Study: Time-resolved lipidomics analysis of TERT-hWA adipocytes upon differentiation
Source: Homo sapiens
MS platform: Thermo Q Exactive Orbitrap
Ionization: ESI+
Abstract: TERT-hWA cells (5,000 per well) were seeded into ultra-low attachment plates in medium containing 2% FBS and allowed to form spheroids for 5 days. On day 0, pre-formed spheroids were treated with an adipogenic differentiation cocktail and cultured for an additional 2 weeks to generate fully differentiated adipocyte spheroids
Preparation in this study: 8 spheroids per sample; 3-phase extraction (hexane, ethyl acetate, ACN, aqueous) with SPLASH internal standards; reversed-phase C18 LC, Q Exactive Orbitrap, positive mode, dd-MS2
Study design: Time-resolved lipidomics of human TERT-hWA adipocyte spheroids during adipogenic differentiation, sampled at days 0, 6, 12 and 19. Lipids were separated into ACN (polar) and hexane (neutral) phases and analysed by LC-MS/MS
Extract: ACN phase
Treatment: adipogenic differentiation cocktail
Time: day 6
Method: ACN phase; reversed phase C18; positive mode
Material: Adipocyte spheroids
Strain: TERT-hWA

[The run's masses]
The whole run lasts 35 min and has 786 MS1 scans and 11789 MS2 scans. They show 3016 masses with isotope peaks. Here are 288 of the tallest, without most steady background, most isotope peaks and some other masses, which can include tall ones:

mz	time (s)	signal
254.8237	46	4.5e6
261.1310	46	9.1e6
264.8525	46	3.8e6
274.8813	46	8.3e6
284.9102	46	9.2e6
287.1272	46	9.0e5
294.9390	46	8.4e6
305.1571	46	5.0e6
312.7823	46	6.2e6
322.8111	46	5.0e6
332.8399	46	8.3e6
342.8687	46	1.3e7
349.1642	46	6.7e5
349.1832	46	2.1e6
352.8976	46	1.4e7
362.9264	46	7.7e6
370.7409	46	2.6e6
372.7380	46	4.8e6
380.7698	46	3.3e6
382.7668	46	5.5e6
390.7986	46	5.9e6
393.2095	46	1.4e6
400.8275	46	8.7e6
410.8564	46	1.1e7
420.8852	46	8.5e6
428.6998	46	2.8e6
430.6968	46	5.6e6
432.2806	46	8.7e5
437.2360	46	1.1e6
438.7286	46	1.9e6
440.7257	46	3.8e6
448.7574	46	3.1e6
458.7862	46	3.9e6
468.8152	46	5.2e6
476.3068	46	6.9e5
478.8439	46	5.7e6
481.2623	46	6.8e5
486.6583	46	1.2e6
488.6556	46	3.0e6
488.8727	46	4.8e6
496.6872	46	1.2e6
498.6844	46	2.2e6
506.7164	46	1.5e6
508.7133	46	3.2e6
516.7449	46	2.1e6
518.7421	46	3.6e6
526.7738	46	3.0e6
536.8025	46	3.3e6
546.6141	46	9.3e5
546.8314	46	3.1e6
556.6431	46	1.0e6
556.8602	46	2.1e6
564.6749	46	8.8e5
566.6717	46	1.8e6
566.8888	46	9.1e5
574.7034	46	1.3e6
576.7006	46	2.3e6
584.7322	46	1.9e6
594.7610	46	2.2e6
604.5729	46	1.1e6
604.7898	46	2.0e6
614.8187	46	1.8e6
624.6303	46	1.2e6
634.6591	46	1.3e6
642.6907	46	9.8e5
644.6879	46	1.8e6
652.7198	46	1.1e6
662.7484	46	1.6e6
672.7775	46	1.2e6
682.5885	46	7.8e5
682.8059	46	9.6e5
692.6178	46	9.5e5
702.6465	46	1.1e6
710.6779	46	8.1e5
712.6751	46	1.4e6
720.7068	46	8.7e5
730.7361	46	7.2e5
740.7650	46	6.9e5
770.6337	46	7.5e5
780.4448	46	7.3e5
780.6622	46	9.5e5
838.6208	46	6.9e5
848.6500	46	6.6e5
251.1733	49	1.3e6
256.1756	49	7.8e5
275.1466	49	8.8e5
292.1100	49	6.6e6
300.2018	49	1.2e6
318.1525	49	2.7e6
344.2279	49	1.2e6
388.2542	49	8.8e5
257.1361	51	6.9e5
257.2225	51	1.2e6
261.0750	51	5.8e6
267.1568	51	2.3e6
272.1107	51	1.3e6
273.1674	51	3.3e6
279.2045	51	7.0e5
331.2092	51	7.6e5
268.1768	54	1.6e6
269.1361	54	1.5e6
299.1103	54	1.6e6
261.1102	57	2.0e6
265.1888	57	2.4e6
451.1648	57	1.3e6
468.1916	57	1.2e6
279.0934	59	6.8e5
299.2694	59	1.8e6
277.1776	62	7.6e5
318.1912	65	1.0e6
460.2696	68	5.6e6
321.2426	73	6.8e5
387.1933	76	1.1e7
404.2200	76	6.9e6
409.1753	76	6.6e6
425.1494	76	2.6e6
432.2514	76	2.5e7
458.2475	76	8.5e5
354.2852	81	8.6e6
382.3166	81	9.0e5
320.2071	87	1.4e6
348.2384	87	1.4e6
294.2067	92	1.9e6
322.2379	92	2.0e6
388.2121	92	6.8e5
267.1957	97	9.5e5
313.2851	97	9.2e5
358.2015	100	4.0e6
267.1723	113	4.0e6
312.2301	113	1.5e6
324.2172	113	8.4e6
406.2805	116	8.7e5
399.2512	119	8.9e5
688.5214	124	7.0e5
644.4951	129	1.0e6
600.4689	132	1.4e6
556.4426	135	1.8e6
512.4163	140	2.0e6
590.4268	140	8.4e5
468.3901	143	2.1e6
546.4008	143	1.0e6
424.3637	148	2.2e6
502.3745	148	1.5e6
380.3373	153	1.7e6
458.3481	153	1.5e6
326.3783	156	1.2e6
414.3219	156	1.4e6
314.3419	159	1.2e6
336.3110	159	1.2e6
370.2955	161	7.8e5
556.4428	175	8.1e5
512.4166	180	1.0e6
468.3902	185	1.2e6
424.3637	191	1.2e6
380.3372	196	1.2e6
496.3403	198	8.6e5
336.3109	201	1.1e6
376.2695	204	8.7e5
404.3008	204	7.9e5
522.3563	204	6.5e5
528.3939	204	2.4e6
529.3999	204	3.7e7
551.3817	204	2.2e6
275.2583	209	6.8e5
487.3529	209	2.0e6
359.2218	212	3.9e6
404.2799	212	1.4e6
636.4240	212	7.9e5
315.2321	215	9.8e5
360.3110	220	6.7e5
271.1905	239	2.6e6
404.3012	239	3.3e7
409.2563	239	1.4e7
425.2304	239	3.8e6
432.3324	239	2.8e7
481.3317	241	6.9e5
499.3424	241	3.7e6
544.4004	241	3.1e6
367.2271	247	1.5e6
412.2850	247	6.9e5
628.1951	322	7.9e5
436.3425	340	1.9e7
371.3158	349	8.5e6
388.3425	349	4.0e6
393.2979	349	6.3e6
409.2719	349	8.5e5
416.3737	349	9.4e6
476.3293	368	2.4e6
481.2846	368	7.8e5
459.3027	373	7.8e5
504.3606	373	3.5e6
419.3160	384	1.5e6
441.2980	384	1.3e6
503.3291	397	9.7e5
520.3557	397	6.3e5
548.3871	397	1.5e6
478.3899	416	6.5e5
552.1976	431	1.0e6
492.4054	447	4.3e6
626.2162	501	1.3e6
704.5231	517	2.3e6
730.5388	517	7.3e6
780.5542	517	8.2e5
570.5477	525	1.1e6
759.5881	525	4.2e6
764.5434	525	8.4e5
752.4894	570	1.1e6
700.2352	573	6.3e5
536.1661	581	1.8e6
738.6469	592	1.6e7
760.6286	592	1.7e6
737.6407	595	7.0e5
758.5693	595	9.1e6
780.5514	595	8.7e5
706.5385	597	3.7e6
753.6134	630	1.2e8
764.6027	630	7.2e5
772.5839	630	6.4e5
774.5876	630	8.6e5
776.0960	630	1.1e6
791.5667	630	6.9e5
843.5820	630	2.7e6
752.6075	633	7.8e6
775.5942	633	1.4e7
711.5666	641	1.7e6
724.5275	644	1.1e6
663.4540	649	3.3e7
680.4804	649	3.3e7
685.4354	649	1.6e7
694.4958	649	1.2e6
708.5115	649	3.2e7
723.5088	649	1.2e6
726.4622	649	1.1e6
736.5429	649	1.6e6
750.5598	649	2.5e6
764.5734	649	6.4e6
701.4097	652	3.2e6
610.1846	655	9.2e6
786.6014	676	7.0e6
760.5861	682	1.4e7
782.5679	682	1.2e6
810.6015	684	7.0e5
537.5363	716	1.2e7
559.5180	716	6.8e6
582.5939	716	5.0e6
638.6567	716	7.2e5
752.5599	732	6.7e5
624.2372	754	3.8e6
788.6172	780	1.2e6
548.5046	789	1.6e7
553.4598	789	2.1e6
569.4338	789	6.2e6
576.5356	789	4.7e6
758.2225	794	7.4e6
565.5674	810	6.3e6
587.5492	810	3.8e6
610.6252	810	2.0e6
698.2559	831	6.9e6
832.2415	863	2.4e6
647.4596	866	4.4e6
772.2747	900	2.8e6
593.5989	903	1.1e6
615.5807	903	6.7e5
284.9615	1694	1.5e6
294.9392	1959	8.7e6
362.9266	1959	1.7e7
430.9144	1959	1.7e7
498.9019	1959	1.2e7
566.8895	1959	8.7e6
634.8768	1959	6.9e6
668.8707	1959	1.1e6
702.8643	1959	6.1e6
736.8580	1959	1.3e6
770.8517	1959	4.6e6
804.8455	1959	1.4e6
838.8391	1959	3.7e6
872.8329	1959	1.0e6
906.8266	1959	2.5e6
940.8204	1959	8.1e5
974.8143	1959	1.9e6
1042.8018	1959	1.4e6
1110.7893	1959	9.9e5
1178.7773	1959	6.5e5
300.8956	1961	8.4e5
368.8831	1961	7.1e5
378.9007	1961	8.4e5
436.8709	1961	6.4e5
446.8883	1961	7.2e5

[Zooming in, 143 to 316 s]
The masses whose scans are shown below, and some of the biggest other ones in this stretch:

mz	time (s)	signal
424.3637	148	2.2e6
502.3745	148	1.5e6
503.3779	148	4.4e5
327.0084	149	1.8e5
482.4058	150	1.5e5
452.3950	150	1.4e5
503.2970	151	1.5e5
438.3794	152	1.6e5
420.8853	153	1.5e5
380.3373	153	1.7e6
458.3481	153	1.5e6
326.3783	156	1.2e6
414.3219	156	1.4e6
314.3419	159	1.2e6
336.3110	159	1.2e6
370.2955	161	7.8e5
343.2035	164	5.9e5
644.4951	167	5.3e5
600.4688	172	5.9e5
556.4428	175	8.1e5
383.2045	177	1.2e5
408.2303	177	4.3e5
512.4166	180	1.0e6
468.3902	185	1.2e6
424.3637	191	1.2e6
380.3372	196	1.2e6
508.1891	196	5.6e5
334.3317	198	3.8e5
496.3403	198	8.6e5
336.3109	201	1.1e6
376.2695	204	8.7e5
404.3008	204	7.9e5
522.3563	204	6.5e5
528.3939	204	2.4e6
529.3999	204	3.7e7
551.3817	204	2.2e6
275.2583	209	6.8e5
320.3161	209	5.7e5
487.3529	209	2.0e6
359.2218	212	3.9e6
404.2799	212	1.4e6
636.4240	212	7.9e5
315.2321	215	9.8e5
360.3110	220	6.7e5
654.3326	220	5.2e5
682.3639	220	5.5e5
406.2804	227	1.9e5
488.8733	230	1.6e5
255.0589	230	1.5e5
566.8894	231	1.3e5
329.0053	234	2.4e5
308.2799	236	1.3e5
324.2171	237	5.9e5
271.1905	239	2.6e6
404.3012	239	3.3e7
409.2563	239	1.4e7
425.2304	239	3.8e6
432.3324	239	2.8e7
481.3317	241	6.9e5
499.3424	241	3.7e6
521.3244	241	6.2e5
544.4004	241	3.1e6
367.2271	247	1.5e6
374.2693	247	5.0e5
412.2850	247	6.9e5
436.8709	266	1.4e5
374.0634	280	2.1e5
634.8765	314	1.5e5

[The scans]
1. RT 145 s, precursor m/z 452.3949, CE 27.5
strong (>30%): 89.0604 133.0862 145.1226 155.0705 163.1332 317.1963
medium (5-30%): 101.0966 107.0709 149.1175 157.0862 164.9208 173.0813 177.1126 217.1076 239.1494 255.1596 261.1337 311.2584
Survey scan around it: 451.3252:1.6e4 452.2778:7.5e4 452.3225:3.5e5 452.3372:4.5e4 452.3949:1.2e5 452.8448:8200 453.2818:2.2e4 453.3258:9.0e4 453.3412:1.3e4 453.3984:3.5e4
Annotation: C24H54NO6+; most likely C24H50O6 as [M+NH4]+. No structure assigned. The spectrum may be mixed.
Structure candidates for C24H50O6 [M+NH4]+, most likely first: CCCCCCCCCCCCCCOCCOCCOCCOCCOCCO: 0.19; CCCCCCCCCCOCCOCCOCCOCCOCCOCCCC: 0.09; other: 0.72
Peak formulas, by exact mass: m/z 101.0966 C6H13O+; m/z 107.0709 C4H11O3+; m/z 145.1226 C8H17O2+; m/z 149.1175 C7H17O3+; m/z 155.0705 C8H11O3+; m/z 157.0862 C8H13O3+; m/z 163.1332 C8H19O3+; m/z 173.0813 C8H13O4+; m/z 239.1494 C10H23O6+

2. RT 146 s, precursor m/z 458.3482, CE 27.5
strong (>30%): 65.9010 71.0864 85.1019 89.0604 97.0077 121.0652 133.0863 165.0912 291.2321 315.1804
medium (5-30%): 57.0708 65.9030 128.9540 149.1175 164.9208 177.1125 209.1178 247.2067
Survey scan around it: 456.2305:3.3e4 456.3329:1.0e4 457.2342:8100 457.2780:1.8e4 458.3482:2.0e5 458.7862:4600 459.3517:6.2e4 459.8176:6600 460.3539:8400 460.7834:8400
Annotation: [M+NH4]+ of C25H44O6; a weak lead is CCCCCCCCCc1ccc(OCCOCCOCCOCCOCCO)cc1 or something close to it.
Structure candidates for C25H44O6 [M+NH4]+, most likely first: CCCCCCCCCc1ccc(OCCOCCOCCOCCOCCO)cc1: 0.17; CCCCCCC(C)(C)c1ccc(OCCOCCOCCOCCOCCO)cc1: 0.13; other: 0.70
Peak formulas, by exact mass: m/z 57.0708 C4H9+; m/z 71.0864 C5H11+; m/z 85.1019 C6H13+; m/z 121.0652 C8H9O+; m/z 149.1175 C7H17O3+; m/z 165.0912 C10H13O2+; m/z 209.1178 C12H17O3+; m/z 247.2067 C17H27O+; m/z 315.1804 C16H27O6+

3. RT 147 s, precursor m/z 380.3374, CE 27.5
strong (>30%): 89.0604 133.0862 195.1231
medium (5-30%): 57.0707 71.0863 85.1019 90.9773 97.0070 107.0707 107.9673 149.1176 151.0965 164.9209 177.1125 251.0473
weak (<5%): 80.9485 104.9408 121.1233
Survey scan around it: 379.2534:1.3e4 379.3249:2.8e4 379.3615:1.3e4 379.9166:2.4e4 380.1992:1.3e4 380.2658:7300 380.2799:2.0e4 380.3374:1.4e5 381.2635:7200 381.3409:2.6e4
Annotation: [M+NH4]+ of C20H42O5; a weak lead is 3,6,9,12-Tetraoxatetracosan-1-ol, CCCCCCCCCCCCOCCOCCOCCOCCO or something close to it.
Peak formulas, by exact mass: m/z 57.0707 C4H9+; m/z 71.0863 C5H11+; m/z 85.1019 C6H13+; m/z 107.0707 C4H11O3+; m/z 149.1176 C7H17O3+; m/z 151.0965 C6H15O4+; m/z 195.1231 C8H19O5+

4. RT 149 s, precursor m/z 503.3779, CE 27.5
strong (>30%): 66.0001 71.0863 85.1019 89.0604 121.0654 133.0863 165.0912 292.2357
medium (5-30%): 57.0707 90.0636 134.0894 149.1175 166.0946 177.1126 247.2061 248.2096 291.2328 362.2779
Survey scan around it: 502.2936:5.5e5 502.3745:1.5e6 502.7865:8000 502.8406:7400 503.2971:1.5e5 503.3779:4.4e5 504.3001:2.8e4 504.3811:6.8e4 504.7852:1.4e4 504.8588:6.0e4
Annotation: [M+NH4]+ of C27H48O7; a weak lead is CCCCCCCCCc1ccc(OCCOCCOCCOCCOCCOCCO)cc1 or something close to it. The selected precursor is its M+1 isotope peak.

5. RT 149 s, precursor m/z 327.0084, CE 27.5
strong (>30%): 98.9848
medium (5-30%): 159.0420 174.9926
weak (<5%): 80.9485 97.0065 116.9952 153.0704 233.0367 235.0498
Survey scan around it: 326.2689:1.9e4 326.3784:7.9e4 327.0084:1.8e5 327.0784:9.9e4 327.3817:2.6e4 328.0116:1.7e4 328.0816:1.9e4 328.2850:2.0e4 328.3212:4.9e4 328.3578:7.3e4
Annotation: Tentative composition C9H19Cl3O4P+.

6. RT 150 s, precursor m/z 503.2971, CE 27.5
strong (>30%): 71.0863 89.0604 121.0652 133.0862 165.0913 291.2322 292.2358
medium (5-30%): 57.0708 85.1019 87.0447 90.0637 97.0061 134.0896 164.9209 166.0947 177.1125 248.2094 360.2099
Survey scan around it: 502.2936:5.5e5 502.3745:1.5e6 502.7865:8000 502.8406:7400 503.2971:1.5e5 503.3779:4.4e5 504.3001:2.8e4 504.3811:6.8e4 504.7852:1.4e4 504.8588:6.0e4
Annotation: Fragments with one fitting formula: 165.0913 C10H13O2+, 133.0862 C6H13O3+, 121.0652 C8H9O+, 89.0604 C4H9O2+, 87.0447 C4H7O2+. Commonly read as 133.0862 (polyethylene glycol unit), 89.0604 (polyethylene glycol unit), though other structures fit. Tentative formulas, best first: C24H43N2O9+ 0.48. The spectrum may be mixed.

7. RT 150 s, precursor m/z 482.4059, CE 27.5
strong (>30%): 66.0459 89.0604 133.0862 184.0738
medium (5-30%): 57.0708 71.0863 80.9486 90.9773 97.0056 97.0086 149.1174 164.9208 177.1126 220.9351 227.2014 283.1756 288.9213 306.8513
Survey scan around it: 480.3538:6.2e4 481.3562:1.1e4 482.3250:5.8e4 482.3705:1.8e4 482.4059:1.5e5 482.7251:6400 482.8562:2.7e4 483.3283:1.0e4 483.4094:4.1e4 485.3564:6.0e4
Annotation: Fragments with one fitting formula: 149.1174 C7H17O3+, 133.0862 C6H13O3+. Commonly read as 133.0862 (polyethylene glycol unit), though other structures fit.

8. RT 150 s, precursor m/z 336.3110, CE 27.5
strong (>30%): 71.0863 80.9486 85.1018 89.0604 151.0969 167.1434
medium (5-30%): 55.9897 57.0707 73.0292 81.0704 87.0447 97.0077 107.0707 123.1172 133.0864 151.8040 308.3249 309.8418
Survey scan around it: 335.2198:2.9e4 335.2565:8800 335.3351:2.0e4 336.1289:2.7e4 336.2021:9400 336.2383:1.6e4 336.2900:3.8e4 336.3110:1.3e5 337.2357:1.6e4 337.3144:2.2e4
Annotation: [M+NH4]+ of C18H38O4; a weak lead is Triethylene Glycol Monododecyl Ether, CCCCCCCCCCCCOCCOCCOCCO or something close to it. Likely class: Organooxygen compounds.
Peak formulas, by exact mass: m/z 57.0707 C4H9+; m/z 71.0863 C5H11+; m/z 73.0292 C3H5O2+; m/z 81.0704 C6H9+; m/z 85.1018 C6H13+; m/z 87.0447 C4H7O2+; m/z 107.0707 C4H11O3+; m/z 123.1172 C9H15+; m/z 151.0969 C6H15O4+; m/z 167.1434 C11H19O+

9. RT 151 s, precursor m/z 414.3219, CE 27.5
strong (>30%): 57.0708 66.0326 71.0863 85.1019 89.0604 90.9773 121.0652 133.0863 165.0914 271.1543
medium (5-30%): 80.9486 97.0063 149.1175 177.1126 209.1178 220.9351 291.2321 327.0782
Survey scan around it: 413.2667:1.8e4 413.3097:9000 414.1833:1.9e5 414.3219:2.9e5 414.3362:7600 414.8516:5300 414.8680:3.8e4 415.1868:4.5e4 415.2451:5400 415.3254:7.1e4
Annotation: [M+NH4]+ of C23H40O5; a weak lead is nonoxynol 4, CCCCCCCCCc1ccc(OCCOCCOCCOCCO)cc1 or something close to it.
Peak formulas, by exact mass: m/z 57.0708 C4H9+; m/z 71.0863 C5H11+; m/z 85.1019 C6H13+; m/z 121.0652 C8H9O+; m/z 149.1175 C7H17O3+; m/z 165.0914 C10H13O2+; m/z 209.1178 C12H17O3+; m/z 271.1543 C14H23O5+

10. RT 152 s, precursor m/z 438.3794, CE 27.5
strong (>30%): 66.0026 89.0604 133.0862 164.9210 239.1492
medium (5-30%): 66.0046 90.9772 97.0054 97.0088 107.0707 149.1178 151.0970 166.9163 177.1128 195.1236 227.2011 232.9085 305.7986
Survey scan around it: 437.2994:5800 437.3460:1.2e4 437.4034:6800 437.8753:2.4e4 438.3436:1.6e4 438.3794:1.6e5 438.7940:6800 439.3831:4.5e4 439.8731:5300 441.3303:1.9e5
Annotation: C23H52NO6+; most likely C23H48O6 as [M+NH4]+. No structure assigned.
Structure candidates for C23H48O6 [M+NH4]+, most likely first: 2-[2-[2-[2-(2-tridecoxyethoxy)ethoxy]ethoxy]ethoxy]ethanol, CCCCCCCCCCCCCOCCOCCOCCOCCOCCO: 0.15; CCCCCCCCCCCC(C)OCCOCCOCCOCCOCCO (in silico): 0.08; other: 0.77
Peak formulas, by exact mass: m/z 107.0707 C4H11O3+; m/z 149.1178 C7H17O3+; m/z 151.0970 C6H15O4+; m/z 195.1236 C8H19O5+; m/z 227.2011 C14H27O2+; m/z 239.1492 C10H23O6+

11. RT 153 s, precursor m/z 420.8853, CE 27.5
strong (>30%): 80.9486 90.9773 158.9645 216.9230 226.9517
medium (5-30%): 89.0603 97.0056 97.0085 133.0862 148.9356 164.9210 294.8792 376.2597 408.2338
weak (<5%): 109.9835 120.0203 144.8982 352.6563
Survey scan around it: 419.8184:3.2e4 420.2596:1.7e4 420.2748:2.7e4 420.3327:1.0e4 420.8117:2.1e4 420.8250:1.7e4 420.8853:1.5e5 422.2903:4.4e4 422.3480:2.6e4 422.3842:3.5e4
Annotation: Reads as inorganic or metal-containing ion.

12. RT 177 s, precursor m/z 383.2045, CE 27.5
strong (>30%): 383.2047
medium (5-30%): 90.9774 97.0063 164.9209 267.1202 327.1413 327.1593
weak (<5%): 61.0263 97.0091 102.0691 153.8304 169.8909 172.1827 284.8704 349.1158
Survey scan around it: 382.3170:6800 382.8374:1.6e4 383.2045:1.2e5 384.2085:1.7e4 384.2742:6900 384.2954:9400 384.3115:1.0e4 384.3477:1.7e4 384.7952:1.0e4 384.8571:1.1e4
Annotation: Tentative composition C18H32NaO7+.

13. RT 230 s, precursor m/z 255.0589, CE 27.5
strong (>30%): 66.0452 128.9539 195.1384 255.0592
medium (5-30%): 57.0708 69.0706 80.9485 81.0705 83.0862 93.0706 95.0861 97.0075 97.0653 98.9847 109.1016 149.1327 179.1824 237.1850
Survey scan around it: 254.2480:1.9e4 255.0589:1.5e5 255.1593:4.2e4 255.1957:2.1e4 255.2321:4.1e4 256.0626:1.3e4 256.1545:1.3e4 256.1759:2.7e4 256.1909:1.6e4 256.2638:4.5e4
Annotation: Unknown.

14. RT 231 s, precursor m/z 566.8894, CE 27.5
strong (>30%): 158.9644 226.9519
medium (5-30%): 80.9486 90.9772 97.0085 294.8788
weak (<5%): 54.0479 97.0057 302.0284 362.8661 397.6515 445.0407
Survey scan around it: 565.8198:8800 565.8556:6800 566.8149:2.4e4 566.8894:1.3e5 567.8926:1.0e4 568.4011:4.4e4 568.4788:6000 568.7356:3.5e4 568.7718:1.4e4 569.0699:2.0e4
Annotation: Reads as salt cluster ion.

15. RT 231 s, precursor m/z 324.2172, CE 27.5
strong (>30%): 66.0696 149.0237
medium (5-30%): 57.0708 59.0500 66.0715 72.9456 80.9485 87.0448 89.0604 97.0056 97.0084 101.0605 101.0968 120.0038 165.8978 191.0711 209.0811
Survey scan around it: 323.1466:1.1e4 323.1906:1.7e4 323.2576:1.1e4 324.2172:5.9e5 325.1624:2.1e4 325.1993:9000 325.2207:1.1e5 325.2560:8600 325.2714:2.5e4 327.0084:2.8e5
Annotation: Tentative composition C18H30NO4+. Likely class: Benzene and substituted derivatives.
Structure candidates for C18H26O4 [M+NH4]+, most likely first: 4-O-heptyl 1-O-propyl benzene-1,4-dicarboxylate, CCCCCCCOC(=O)c1ccc(C(=O)OCCC)cc1: 0.06; 2-O-heptyl 1-O-propyl benzene-1,2-dicarboxylate, CCCCCCCOC(=O)c1ccccc1C(=O)OCCC: 0.04; other: 0.90
Peak formulas, by exact mass: m/z 57.0708 C4H9+; m/z 59.0500 C3H7O+; m/z 87.0448 C4H7O2+; m/z 101.0605 C5H9O2+; m/z 101.0968 C6H13O+; m/z 149.0237 C8H5O3+; m/z 209.0811 C11H13O4+

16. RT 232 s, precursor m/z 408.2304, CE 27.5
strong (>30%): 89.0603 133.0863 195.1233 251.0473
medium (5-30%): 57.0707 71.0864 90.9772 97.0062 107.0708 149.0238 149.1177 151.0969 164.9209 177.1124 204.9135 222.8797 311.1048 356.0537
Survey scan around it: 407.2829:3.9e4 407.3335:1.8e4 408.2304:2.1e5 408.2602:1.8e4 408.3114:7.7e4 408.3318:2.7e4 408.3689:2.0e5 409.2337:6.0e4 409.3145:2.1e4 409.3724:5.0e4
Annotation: Fragments with one fitting formula: 151.0969 C6H15O4+, 149.1177 C7H17O3+, 133.0863 C6H13O3+, 107.0708 C4H11O3+, 89.0603 C4H9O2+. Commonly read as 133.0863 (polyethylene glycol unit), 89.0603 (polyethylene glycol unit), though other structures fit. The spectrum may be mixed.

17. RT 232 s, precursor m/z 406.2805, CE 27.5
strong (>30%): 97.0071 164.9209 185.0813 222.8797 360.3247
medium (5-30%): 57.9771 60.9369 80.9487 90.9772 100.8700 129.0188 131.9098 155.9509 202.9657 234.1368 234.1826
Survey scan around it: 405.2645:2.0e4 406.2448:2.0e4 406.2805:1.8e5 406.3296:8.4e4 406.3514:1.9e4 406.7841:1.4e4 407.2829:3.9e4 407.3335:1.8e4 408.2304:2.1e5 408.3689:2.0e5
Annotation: Tentative composition C20H40NO7+. This scan alone may not settle the call. Some main peaks are unassigned, so the spectrum may be mixed.

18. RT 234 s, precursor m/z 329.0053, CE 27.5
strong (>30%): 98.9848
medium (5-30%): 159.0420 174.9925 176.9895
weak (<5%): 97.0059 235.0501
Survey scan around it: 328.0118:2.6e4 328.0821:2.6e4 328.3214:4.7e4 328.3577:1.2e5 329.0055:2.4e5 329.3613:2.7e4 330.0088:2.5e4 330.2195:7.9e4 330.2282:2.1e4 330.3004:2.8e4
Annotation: Tentative composition C9H19Cl3O4P+. The selected precursor is its M+2 isotope peak.

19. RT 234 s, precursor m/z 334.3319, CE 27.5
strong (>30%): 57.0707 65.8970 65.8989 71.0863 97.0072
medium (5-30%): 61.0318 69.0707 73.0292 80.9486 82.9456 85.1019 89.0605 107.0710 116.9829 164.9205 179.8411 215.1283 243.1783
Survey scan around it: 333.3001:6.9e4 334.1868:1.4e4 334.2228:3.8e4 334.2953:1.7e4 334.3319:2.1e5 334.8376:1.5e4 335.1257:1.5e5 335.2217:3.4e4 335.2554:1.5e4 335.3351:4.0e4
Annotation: Tentative composition C19H44NO3+. This scan alone may not settle the call. Some main peaks are unassigned, so the spectrum may be mixed.

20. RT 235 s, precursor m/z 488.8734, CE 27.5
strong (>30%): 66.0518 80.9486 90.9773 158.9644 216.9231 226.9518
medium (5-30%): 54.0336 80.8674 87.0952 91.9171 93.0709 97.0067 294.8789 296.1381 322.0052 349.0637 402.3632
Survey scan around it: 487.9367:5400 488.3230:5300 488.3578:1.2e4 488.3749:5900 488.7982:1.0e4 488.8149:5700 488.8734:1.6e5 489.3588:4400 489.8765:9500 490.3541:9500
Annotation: Reads as inorganic or metal-containing ion.

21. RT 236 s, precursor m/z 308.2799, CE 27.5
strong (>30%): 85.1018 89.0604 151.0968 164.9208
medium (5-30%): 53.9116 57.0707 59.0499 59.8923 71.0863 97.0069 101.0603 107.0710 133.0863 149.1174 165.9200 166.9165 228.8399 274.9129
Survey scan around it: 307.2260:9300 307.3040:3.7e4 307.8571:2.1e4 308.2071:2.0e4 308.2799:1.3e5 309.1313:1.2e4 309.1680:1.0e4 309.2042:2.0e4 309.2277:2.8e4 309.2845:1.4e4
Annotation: C16H38NO4+; most likely C16H34O4 as [M+NH4]+. No structure assigned.
Structure candidates for C16H34O4 [M+NH4]+, most likely first: 2-[2-(2-decoxyethoxy)ethoxy]ethanol, CCCCCCCCCCOCCOCCOCCO: 0.22; 2-[2-(2-decan-2-yloxyethoxy)ethoxy]ethanol, CCCCCCCCC(C)OCCOCCOCCO: 0.16; 2-[2-[2-(3-methylnonoxy)ethoxy]ethoxy]ethanol, CCCCCCC(C)CCOCCOCCOCCO: 0.03; 2-[2-(2-decan-3-yloxyethoxy)ethoxy]ethanol, CCCCCCCC(CC)OCCOCCOCCO: 0.03; other: 0.56
Peak formulas, by exact mass: m/z 57.0707 C4H9+; m/z 59.0499 C3H7O+; m/z 71.0863 C5H11+; m/z 85.1018 C6H13+; m/z 101.0603 C5H9O2+; m/z 107.0710 C4H11O3+; m/z 149.1174 C7H17O3+; m/z 151.0968 C6H15O4+

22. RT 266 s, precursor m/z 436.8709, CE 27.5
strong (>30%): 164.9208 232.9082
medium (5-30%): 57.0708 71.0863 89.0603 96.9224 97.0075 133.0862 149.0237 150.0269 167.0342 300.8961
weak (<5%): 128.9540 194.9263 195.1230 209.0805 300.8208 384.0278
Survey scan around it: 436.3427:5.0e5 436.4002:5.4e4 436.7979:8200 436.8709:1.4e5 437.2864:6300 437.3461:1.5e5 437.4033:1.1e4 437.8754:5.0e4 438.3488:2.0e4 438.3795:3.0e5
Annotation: Fragments with one fitting formula: 133.0862 C6H13O3+, 89.0603 C4H9O2+. The spectrum may be mixed.

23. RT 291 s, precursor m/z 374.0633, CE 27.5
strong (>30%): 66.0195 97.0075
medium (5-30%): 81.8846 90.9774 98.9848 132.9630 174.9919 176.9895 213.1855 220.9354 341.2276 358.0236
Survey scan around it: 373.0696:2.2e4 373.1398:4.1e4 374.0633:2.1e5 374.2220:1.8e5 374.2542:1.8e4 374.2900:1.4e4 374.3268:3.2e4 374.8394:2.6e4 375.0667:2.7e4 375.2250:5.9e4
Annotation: Reads as inorganic or metal-containing ion. This scan alone may not settle the call. The spectrum may be mixed.

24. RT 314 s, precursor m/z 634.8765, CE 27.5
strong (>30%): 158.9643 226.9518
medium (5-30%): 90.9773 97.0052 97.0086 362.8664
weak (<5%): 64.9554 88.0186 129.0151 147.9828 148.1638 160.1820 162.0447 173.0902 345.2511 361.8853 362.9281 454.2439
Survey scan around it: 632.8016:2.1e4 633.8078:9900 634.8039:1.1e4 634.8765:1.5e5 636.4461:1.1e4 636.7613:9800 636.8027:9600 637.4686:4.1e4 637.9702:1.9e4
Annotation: Reads as salt cluster ion.

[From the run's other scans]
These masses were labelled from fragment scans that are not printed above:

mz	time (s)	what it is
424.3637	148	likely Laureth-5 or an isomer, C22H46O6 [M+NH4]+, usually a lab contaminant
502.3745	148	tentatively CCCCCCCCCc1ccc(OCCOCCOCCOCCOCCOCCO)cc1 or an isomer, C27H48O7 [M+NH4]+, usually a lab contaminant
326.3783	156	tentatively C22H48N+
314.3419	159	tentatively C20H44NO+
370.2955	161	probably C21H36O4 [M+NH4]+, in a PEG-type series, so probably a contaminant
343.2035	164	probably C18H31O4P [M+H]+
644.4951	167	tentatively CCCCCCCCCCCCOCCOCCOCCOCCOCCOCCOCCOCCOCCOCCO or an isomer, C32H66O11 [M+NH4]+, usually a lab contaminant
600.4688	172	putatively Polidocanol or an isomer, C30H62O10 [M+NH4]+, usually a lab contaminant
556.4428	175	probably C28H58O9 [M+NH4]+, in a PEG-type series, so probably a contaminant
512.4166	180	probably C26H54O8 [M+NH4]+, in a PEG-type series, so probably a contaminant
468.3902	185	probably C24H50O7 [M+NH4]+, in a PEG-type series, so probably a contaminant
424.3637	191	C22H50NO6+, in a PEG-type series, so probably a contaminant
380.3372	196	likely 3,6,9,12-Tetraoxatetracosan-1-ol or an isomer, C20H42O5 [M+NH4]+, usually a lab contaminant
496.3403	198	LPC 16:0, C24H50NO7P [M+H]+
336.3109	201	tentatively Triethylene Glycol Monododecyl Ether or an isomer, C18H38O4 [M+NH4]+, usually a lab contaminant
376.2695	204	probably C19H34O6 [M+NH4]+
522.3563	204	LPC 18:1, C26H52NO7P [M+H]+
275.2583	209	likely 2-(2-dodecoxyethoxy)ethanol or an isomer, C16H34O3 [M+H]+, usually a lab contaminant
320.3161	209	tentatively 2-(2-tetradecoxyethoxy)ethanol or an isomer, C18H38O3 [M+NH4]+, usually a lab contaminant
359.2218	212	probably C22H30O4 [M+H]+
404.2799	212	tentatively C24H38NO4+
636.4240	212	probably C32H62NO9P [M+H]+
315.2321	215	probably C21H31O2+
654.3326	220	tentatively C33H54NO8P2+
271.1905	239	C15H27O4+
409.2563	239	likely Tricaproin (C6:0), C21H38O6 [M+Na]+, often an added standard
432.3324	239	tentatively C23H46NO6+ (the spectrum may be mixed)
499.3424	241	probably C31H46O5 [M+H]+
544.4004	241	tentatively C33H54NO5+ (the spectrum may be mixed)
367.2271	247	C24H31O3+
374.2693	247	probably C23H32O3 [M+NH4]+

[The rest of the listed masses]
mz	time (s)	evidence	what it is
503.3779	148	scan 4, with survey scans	probably an isotope peak of 502.3745
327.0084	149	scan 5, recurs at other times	tentatively C9H19Cl3O4P+ (perhaps background, or a peak's tail)
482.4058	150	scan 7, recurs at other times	unassigned (perhaps background, or a peak's tail)
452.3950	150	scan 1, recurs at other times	probably C24H50O6 [M+NH4]+ (the spectrum may be mixed) (perhaps background, or a peak's tail)
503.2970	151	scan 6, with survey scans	probably an isotope peak of 502.2936
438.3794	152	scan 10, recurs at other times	probably C23H48O6 [M+NH4]+ (perhaps background, or a peak's tail)
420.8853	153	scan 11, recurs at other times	probably an inorganic or metal-containing ion (perhaps background, or a peak's tail)
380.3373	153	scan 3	tentatively 3,6,9,12-Tetraoxatetracosan-1-ol or an isomer, C20H42O5 [M+NH4]+, usually a lab contaminant
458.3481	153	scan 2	tentatively CCCCCCCCCc1ccc(OCCOCCOCCOCCOCCO)cc1 or an isomer, C25H44O6 [M+NH4]+, usually a lab contaminant
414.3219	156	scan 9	tentatively nonoxynol 4 or an isomer, C23H40O5 [M+NH4]+, usually a lab contaminant
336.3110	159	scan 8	tentatively Triethylene Glycol Monododecyl Ether or an isomer, C18H38O4 [M+NH4]+, usually a lab contaminant
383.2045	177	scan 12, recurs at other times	tentatively C18H32NaO7+ (perhaps background, or a peak's tail)
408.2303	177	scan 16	unassigned
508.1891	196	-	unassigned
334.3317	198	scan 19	tentatively C19H44NO3+ (the spectrum may be mixed)
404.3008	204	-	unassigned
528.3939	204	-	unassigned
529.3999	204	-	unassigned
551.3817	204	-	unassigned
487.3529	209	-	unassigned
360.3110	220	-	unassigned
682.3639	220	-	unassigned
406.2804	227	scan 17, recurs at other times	tentatively C20H40NO7+ (the spectrum may be mixed) (perhaps background, or a peak's tail)
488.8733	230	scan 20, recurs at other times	probably an inorganic or metal-containing ion (perhaps background, or a peak's tail)
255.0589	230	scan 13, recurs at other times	unassigned (perhaps background, or a peak's tail)
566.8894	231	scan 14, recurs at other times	probably a salt cluster ion (perhaps background, or a peak's tail)
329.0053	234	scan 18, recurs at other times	perhaps an isotope peak of C9H19Cl3O4P+ (perhaps background, or a peak's tail)
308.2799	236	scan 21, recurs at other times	probably C16H34O4 [M+NH4]+ (perhaps background, or a peak's tail)
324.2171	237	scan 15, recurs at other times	tentatively C18H30NO4+ (perhaps background, or a peak's tail)
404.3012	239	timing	probably [M+NH4]+ of the molecule that gives 409.2563 (likely Tricaproin (C6:0)), often an added standard
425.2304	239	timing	probably [M+K]+ of the molecule that gives 409.2563 (likely Tricaproin (C6:0)), often an added standard
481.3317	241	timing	probably [M+H-H2O]+ of the molecule that gives 499.3424 (C31H46O5)
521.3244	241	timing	probably [M+Na]+ of the molecule that gives 499.3424 (C31H46O5)
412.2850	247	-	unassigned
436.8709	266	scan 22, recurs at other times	unassigned (perhaps background, or a peak's tail)
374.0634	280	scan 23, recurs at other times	probably an inorganic or metal-containing ion (perhaps background, or a peak's tail)
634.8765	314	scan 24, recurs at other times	probably a salt cluster ion (perhaps background, or a peak's tail)

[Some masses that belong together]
- At 239 s, 3 masses probably come from one molecule, likely Tricaproin (C6:0) (C21H38O6), often an added standard: 409.2563 [M+Na]+, 404.3012 [M+NH4]+ and 425.2304 [M+K]+.
- At 241 s, 3 masses probably come from one molecule, C31H46O5: 499.3424 [M+H]+, 521.3244 [M+Na]+ and 481.3317 [M+H-H2O]+.